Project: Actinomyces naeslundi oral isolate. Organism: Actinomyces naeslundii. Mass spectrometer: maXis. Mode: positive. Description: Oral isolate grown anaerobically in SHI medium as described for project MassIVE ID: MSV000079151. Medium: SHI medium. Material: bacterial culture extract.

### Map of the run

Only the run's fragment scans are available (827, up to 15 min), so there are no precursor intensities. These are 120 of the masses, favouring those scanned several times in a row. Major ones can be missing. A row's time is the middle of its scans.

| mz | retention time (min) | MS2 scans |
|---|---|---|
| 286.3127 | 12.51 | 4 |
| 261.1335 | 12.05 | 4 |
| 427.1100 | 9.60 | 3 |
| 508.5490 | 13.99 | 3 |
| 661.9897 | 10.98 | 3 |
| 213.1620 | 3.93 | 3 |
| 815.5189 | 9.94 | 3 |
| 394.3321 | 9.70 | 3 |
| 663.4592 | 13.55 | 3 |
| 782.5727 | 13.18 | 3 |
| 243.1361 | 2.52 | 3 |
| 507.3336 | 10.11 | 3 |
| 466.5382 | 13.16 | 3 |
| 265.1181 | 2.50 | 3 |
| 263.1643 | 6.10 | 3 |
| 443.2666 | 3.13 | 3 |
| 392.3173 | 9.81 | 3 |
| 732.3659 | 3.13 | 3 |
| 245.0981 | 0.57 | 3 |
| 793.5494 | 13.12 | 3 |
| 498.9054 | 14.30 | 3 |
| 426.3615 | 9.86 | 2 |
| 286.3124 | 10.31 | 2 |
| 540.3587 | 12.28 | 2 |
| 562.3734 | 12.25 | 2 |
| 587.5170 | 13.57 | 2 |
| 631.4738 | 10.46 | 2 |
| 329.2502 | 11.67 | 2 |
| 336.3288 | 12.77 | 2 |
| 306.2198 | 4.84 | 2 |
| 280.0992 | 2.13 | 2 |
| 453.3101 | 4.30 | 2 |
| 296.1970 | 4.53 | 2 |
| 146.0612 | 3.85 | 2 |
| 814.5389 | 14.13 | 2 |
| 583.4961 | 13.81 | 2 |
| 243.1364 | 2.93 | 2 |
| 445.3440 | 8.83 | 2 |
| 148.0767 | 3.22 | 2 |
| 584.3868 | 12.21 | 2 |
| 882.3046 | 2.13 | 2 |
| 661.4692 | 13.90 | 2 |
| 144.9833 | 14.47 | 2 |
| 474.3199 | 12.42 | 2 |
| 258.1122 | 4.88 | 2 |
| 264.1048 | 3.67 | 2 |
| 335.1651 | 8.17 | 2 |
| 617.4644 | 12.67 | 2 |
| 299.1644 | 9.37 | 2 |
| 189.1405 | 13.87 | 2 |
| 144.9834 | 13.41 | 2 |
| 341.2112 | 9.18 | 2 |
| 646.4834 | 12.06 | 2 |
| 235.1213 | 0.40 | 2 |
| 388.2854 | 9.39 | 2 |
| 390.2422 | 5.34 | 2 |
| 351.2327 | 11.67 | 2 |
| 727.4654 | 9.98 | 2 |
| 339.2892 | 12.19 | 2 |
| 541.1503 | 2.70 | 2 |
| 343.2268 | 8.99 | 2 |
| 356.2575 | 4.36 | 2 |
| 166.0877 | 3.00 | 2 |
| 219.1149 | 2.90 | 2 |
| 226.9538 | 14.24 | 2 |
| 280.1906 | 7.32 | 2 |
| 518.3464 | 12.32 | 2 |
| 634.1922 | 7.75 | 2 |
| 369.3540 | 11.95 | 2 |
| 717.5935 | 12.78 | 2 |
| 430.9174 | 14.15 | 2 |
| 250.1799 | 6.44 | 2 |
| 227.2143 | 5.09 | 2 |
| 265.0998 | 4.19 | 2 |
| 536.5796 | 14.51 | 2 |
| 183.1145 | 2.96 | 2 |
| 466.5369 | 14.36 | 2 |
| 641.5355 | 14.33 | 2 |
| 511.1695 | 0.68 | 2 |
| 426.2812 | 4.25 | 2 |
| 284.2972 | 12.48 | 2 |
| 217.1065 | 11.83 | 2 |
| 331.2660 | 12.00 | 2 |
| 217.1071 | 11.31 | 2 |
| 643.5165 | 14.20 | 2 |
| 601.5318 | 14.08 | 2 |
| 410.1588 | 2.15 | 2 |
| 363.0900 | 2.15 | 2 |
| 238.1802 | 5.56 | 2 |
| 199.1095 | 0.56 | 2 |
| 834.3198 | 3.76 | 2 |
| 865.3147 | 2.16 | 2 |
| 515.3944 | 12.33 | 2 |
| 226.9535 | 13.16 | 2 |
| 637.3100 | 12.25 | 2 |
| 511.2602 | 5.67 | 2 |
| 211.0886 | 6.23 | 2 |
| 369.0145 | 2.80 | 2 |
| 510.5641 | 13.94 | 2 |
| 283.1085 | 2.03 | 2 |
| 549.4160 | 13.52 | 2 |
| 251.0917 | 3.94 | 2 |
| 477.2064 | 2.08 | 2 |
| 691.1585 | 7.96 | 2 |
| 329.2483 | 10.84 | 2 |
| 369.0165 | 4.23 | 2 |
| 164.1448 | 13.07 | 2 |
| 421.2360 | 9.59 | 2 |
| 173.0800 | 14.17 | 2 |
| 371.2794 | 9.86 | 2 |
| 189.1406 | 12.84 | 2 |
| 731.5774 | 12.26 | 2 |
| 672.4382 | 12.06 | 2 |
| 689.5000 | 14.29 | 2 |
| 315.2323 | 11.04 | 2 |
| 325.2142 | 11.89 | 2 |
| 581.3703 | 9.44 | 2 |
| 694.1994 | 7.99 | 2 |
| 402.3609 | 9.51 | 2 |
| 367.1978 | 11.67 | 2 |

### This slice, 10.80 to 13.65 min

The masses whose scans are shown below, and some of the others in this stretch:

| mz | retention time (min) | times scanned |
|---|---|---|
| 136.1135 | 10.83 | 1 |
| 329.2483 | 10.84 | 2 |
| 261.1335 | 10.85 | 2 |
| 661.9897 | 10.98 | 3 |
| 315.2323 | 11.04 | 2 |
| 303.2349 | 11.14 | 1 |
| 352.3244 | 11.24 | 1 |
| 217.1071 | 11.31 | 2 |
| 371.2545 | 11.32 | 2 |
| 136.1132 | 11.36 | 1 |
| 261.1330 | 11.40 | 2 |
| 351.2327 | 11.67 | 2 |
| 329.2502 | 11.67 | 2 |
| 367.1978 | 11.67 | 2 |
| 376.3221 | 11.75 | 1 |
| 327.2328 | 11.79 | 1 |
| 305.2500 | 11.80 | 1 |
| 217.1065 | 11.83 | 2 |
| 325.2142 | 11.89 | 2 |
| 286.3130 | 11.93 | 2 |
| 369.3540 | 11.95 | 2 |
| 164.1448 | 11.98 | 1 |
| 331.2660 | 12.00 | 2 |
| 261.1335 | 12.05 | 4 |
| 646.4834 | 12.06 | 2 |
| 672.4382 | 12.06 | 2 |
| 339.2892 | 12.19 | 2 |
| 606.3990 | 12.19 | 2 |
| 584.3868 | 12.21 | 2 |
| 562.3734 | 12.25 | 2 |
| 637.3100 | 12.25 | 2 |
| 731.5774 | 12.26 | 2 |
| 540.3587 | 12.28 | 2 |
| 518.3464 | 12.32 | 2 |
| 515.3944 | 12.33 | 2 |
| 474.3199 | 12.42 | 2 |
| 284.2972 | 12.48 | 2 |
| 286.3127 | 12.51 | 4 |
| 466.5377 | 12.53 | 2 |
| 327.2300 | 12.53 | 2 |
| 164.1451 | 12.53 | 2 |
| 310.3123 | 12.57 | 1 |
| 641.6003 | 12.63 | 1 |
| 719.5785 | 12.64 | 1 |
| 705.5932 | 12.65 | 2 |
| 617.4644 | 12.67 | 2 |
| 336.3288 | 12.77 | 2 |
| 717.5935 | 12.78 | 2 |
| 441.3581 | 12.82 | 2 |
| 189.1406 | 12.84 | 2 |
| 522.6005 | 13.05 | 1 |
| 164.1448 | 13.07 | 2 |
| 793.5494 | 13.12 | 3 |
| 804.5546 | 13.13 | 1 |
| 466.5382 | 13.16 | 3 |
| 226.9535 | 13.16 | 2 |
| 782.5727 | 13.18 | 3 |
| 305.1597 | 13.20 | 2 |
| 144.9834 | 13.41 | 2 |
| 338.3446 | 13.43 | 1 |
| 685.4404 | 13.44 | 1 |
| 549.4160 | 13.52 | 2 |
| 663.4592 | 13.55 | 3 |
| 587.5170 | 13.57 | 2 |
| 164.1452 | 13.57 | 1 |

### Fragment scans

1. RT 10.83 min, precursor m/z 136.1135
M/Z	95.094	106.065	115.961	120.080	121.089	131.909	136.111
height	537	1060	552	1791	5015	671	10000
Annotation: Composition C9H14N+; not identified further.

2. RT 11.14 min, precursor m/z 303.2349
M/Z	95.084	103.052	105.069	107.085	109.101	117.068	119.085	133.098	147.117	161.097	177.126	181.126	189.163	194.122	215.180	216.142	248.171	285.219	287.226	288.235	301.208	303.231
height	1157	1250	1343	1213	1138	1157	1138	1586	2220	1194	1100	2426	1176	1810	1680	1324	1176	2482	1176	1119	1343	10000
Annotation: Tentative composition C20H31O2+.

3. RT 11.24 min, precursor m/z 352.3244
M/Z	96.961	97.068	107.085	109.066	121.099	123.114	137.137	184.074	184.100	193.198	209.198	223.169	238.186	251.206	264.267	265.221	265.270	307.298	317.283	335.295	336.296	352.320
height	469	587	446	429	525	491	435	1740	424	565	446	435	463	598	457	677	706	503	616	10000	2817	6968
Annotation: Tentative composition C22H42NO2+.

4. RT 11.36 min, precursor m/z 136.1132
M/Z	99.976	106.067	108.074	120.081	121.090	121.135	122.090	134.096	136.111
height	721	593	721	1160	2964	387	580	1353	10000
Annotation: Composition C9H14N+; not identified further.

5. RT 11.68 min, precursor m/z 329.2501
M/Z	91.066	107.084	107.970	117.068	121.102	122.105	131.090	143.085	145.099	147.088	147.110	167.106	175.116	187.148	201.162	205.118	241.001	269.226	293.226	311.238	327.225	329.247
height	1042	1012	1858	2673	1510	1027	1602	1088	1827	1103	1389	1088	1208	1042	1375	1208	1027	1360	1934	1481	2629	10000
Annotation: Tentative composition C22H33O2+.

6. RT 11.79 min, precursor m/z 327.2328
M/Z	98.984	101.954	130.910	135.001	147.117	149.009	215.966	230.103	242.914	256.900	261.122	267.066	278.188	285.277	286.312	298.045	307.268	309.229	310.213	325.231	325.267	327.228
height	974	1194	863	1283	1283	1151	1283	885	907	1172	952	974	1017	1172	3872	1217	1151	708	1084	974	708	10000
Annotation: Composition C20H32NaO2+; not identified further. Another ion of the same compound would help confirm this. Some main peaks are unassigned, so the spectrum may be mixed.

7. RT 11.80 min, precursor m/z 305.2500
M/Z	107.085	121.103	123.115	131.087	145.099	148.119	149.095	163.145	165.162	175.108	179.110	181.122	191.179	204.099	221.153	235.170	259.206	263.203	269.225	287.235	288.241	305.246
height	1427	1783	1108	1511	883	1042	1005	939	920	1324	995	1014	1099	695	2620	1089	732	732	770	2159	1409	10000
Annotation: Composition C20H33O2+; not identified further.

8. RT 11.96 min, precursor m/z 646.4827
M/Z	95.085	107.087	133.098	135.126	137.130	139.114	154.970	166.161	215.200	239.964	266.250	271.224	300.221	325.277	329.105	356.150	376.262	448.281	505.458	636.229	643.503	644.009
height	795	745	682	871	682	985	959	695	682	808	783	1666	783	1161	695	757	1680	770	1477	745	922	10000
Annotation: Tentative composition C35H69NO7P+. Some main peaks are unassigned, so the spectrum may be mixed.

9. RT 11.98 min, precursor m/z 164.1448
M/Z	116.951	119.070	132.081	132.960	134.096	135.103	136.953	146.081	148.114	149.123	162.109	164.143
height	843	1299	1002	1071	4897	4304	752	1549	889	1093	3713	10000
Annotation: Tentative composition C11H18N+.

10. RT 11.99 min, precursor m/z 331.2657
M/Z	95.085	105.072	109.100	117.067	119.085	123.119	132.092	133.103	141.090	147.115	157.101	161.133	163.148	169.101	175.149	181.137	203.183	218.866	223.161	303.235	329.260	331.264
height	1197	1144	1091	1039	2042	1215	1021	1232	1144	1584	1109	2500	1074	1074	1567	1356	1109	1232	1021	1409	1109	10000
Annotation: Tentative composition C22H35O2+.

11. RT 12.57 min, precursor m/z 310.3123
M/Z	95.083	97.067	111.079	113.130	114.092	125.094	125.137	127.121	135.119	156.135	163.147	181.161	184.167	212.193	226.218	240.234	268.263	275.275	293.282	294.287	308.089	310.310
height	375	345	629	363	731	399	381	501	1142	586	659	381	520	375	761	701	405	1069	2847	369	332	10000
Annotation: Tentative composition C20H40NO+.

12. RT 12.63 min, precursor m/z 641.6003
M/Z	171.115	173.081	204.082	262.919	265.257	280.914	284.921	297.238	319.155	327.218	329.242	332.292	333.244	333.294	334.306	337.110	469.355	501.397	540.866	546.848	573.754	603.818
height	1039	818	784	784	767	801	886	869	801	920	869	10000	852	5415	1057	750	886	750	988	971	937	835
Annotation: Tentatively the lipid FA 20:1 amide (C20H39NO, [2M+Na]+). Another ion of the same compound would help confirm this.
Assigned peaks: m/z 334.306 C20H41NNaO+

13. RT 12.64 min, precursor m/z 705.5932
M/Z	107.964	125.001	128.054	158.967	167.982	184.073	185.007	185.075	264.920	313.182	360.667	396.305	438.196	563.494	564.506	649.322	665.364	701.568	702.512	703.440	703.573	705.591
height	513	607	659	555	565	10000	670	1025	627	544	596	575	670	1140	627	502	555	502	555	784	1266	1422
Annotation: Ion C39H82N2O6P+, likely [M+H]+ of C39H81N2O6P; structure open. Class: Sphingolipids.
Assigned peaks: m/z 705.591 C39H82N2O6P+ precursor; m/z 184.073 C5H15NO4P+

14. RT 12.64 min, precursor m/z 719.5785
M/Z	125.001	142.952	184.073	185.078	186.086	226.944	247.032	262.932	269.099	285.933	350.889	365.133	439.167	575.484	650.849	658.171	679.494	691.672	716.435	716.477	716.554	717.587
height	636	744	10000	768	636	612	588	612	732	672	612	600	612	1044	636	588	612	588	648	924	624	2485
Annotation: Tentatively the lipid PC O-32:1 (C40H80NO7P, [M+H]+). The selected precursor is its M+1 isotope peak.

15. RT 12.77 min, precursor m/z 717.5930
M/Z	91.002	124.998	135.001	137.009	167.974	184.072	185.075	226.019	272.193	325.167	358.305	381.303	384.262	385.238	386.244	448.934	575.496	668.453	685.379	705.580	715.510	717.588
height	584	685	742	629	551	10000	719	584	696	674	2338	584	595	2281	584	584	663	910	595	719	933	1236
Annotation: Probably SM 35:1;O2, C40H81N2O6P, as [M+H]+.
Assigned peaks: m/z 717.588 C40H82N2O6P+ precursor; m/z 325.167 C16H26N2O3P+; m/z 184.072 C5H15NO4P+; m/z 124.998 C4HN2O3+

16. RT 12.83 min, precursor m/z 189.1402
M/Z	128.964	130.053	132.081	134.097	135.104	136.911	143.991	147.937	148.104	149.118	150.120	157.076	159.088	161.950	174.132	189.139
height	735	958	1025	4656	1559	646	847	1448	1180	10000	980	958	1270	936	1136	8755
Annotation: Composition C12H17N2+; not identified further. A better scan would help confirm this.
Assigned peaks: m/z 189.139 C12H17N2+ precursor; m/z 149.118 C10H15N+•; m/z 135.104 C9H13N+•; m/z 134.097 C9H12N+ (C3H5N lost); m/z 132.081 C9H10N+ (C3H7N lost)

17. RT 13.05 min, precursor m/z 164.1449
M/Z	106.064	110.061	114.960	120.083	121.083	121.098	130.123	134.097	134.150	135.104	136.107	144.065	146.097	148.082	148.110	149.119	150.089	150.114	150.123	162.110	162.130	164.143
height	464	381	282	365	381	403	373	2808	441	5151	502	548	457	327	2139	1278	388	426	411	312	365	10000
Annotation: Ion C11H18N+, likely [M+H]+ of C11H17N; structure open. A better scan would help confirm this.
Assigned peaks: m/z 164.143 C11H18N+ precursor; m/z 149.119 C10H15N+•; m/z 135.104 C9H13N+•; m/z 106.064 C7H8N+ (C4H10 lost)

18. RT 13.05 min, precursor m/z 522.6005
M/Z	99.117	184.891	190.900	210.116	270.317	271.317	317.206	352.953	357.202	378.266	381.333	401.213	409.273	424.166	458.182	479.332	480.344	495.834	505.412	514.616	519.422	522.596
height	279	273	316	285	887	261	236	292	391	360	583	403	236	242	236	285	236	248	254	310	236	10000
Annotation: Tentative composition C36H76N+. A better scan would help confirm this.

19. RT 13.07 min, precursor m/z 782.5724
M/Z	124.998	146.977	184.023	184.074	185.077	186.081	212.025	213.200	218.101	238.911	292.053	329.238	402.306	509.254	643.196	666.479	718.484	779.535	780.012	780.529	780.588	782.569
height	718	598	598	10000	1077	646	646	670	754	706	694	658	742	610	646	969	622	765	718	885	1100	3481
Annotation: Probably PC 36:4, C44H80NO8P, as [M+H]+.
Assigned peaks: m/z 782.569 C44H81NO8P+ precursor; m/z 218.101 C9H16NO5+; m/z 184.074 C5H15NO4P+; m/z 184.023 C7H6NO5+

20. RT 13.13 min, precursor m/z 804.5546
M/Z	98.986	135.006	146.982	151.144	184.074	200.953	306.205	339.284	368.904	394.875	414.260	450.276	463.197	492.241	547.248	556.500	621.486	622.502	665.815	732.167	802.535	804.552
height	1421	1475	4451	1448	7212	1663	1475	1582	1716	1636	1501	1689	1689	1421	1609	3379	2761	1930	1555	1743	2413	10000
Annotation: Comes out with scan 19, and together they fit one molecule, C44H80NO8P, as [M+H]+ there and [M+Na]+ here. So this ion is probably C44H80NNaO8P+.

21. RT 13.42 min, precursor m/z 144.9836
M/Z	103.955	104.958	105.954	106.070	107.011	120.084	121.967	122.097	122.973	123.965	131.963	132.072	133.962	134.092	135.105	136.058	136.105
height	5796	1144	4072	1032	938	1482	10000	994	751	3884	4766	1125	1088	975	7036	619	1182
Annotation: Likely inorganic or metal-containing ion.

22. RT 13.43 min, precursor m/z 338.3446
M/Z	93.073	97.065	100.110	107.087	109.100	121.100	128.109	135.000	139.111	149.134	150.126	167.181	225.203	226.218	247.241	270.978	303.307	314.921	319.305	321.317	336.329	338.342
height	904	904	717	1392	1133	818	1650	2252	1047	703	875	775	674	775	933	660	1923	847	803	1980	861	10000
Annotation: Composition C22H44NO+; not identified further. A better scan would help confirm this.

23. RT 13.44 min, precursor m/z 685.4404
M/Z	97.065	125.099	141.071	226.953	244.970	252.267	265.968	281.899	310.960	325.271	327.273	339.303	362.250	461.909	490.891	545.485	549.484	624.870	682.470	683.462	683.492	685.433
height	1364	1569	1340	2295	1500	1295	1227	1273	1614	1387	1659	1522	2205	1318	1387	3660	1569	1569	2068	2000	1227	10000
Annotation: Composition C42H63NaO4P+; not identified further. Another ion of the same compound would help confirm this. Some main peaks are unassigned, so the spectrum may be mixed.

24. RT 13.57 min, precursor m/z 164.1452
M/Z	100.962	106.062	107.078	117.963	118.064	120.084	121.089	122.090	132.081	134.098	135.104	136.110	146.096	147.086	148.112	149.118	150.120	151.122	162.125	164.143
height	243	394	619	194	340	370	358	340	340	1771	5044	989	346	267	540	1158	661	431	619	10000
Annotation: Ion C11H18N+, likely [M+H]+ of C11H17N; structure open.

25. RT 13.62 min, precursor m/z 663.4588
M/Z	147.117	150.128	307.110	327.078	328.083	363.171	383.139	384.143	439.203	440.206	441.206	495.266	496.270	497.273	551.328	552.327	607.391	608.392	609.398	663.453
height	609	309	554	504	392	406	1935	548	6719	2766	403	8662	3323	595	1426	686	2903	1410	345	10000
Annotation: Likely Tris(2,4-di-tert-butylphenyl)phosphate, CC(C)(C)c1ccc(OP(=O)(Oc2ccc(C(C)(C)C)cc2C(C)(C)C)Oc2ccc(C(C)(C)C)cc2C(C)(C)C)c(C(C)(C)C)c1 (C42H63O4P, [M+H]+). Class: Organic phosphoric acids and derivatives.
Chance of each structure for C42H63O4P [M+H]+: Tris(2,4-di-tert-butylphenyl)phosphate, CC(C)(C)c1ccc(OP(=O)(Oc2ccc(C(C)(C)C)cc2C(C)(C)C)Oc2ccc(C(C)(C)C)cc2C(C)(C)C)c(C(C)(C)C)c1, p=0.82; something else, p=0.18
Assigned peaks: m/z 663.453 C42H64O4P+ precursor; m/z 607.391 C38H56O4P+ (C4H8 lost); m/z 551.328 C34H48O4P+; m/z 495.266 C30H40O4P+; m/z 439.203 C26H32O4P+; m/z 383.139 C22H24O4P+; m/z 307.110 C23H15O+; m/z 147.117 C11H15+

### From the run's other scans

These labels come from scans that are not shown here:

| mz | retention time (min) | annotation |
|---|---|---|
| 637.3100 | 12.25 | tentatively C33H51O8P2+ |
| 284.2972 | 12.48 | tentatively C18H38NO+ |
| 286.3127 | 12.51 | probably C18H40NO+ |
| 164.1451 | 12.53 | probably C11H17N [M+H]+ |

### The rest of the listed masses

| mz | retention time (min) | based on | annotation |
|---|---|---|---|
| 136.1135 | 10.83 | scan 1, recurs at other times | probably C9H14N+ (perhaps background, or a peak's tail) |
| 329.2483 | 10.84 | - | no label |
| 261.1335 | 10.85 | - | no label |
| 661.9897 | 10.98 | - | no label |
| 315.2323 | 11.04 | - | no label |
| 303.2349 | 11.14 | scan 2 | tentatively C20H31O2+ |
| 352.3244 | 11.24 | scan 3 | tentatively C22H42NO2+ |
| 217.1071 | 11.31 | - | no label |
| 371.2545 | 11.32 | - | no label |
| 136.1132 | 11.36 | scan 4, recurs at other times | probably C9H14N+ (perhaps background, or a peak's tail) |
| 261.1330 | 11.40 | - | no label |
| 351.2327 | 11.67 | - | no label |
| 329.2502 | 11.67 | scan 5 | tentatively C22H33O2+ |
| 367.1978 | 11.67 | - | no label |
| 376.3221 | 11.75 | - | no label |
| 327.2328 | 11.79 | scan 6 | probably C20H32NaO2+ (the spectrum may be mixed) |
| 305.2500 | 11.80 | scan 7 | probably C20H33O2+ |
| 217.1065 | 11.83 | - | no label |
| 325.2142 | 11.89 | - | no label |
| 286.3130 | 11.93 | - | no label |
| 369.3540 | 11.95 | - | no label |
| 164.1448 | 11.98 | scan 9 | tentatively C11H18N+ |
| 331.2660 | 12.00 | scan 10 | tentatively C22H35O2+ |
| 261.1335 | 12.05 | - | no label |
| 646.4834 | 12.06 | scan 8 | tentatively C35H69NO7P+ (the spectrum may be mixed) |
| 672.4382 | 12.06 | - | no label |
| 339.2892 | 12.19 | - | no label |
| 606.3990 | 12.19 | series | likely a PEG-type polymer or detergent, in a series 44.026 Da apart in neutral mass |
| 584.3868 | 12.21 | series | likely a PEG-type polymer or detergent, in a series 44.026 Da apart in neutral mass |
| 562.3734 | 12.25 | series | likely a PEG-type polymer or detergent, in a series 44.026 Da apart in neutral mass |
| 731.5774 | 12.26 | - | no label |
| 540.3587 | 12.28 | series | likely a PEG-type polymer or detergent, in a series 44.026 Da apart in neutral mass |
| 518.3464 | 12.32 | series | likely a PEG-type polymer or detergent, in a series 44.026 Da apart in neutral mass |
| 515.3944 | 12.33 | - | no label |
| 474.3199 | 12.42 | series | likely a PEG-type polymer or detergent, in a series 44.026 Da apart in neutral mass |
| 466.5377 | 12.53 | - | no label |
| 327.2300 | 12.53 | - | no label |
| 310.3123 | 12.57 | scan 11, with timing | probably [M+H]+ of the molecule that gives 641.6003 (tentatively FA 20:1 amide), usually a lab contaminant |
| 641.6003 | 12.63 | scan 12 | tentatively FA 20:1 amide, C20H39NO [2M+Na]+, usually a lab contaminant |
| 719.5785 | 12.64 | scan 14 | perhaps an isotope peak of C40H81NO7P+ |
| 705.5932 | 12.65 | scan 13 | probably C39H81N2O6P [M+H]+ |
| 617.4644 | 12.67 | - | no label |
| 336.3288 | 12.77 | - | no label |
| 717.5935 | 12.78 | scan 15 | likely SM 35:1;O2, C40H81N2O6P [M+H]+ |
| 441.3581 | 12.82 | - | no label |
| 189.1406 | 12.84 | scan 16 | probably C12H17N2+ |
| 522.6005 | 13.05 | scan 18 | tentatively C36H76N+ |
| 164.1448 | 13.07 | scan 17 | probably C11H17N [M+H]+ |
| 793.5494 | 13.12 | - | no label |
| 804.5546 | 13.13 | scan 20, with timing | probably [M+Na]+ of the molecule that gives 782.5727 (likely PC 36:4) |
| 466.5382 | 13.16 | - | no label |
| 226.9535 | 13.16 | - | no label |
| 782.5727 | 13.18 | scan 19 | likely PC 36:4, C44H80NO8P [M+H]+ |
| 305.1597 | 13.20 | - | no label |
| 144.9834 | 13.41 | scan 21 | probably an inorganic or metal-containing ion |
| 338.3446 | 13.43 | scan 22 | probably C22H44NO+ |
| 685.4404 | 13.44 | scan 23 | probably C42H63NaO4P+ (the spectrum may be mixed) |
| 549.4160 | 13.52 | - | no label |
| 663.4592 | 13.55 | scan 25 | likely Tris(2,4-di-tert-butylphenyl)phosphate, C42H63O4P [M+H]+, usually a lab contaminant |
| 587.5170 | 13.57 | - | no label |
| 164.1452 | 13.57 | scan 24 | probably C11H17N [M+H]+ |

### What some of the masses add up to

- At 12.63 min, 2 masses probably come from one molecule, tentatively FA 20:1 amide (C20H39NO), usually a lab contaminant: 641.6003 [2M+Na]+ and 310.3123 [M+H]+.
- At 13.18 min, 2 masses probably come from one molecule, likely PC 36:4 (C44H80NO8P): 782.5727 [M+H]+ and 804.5546 [M+Na]+.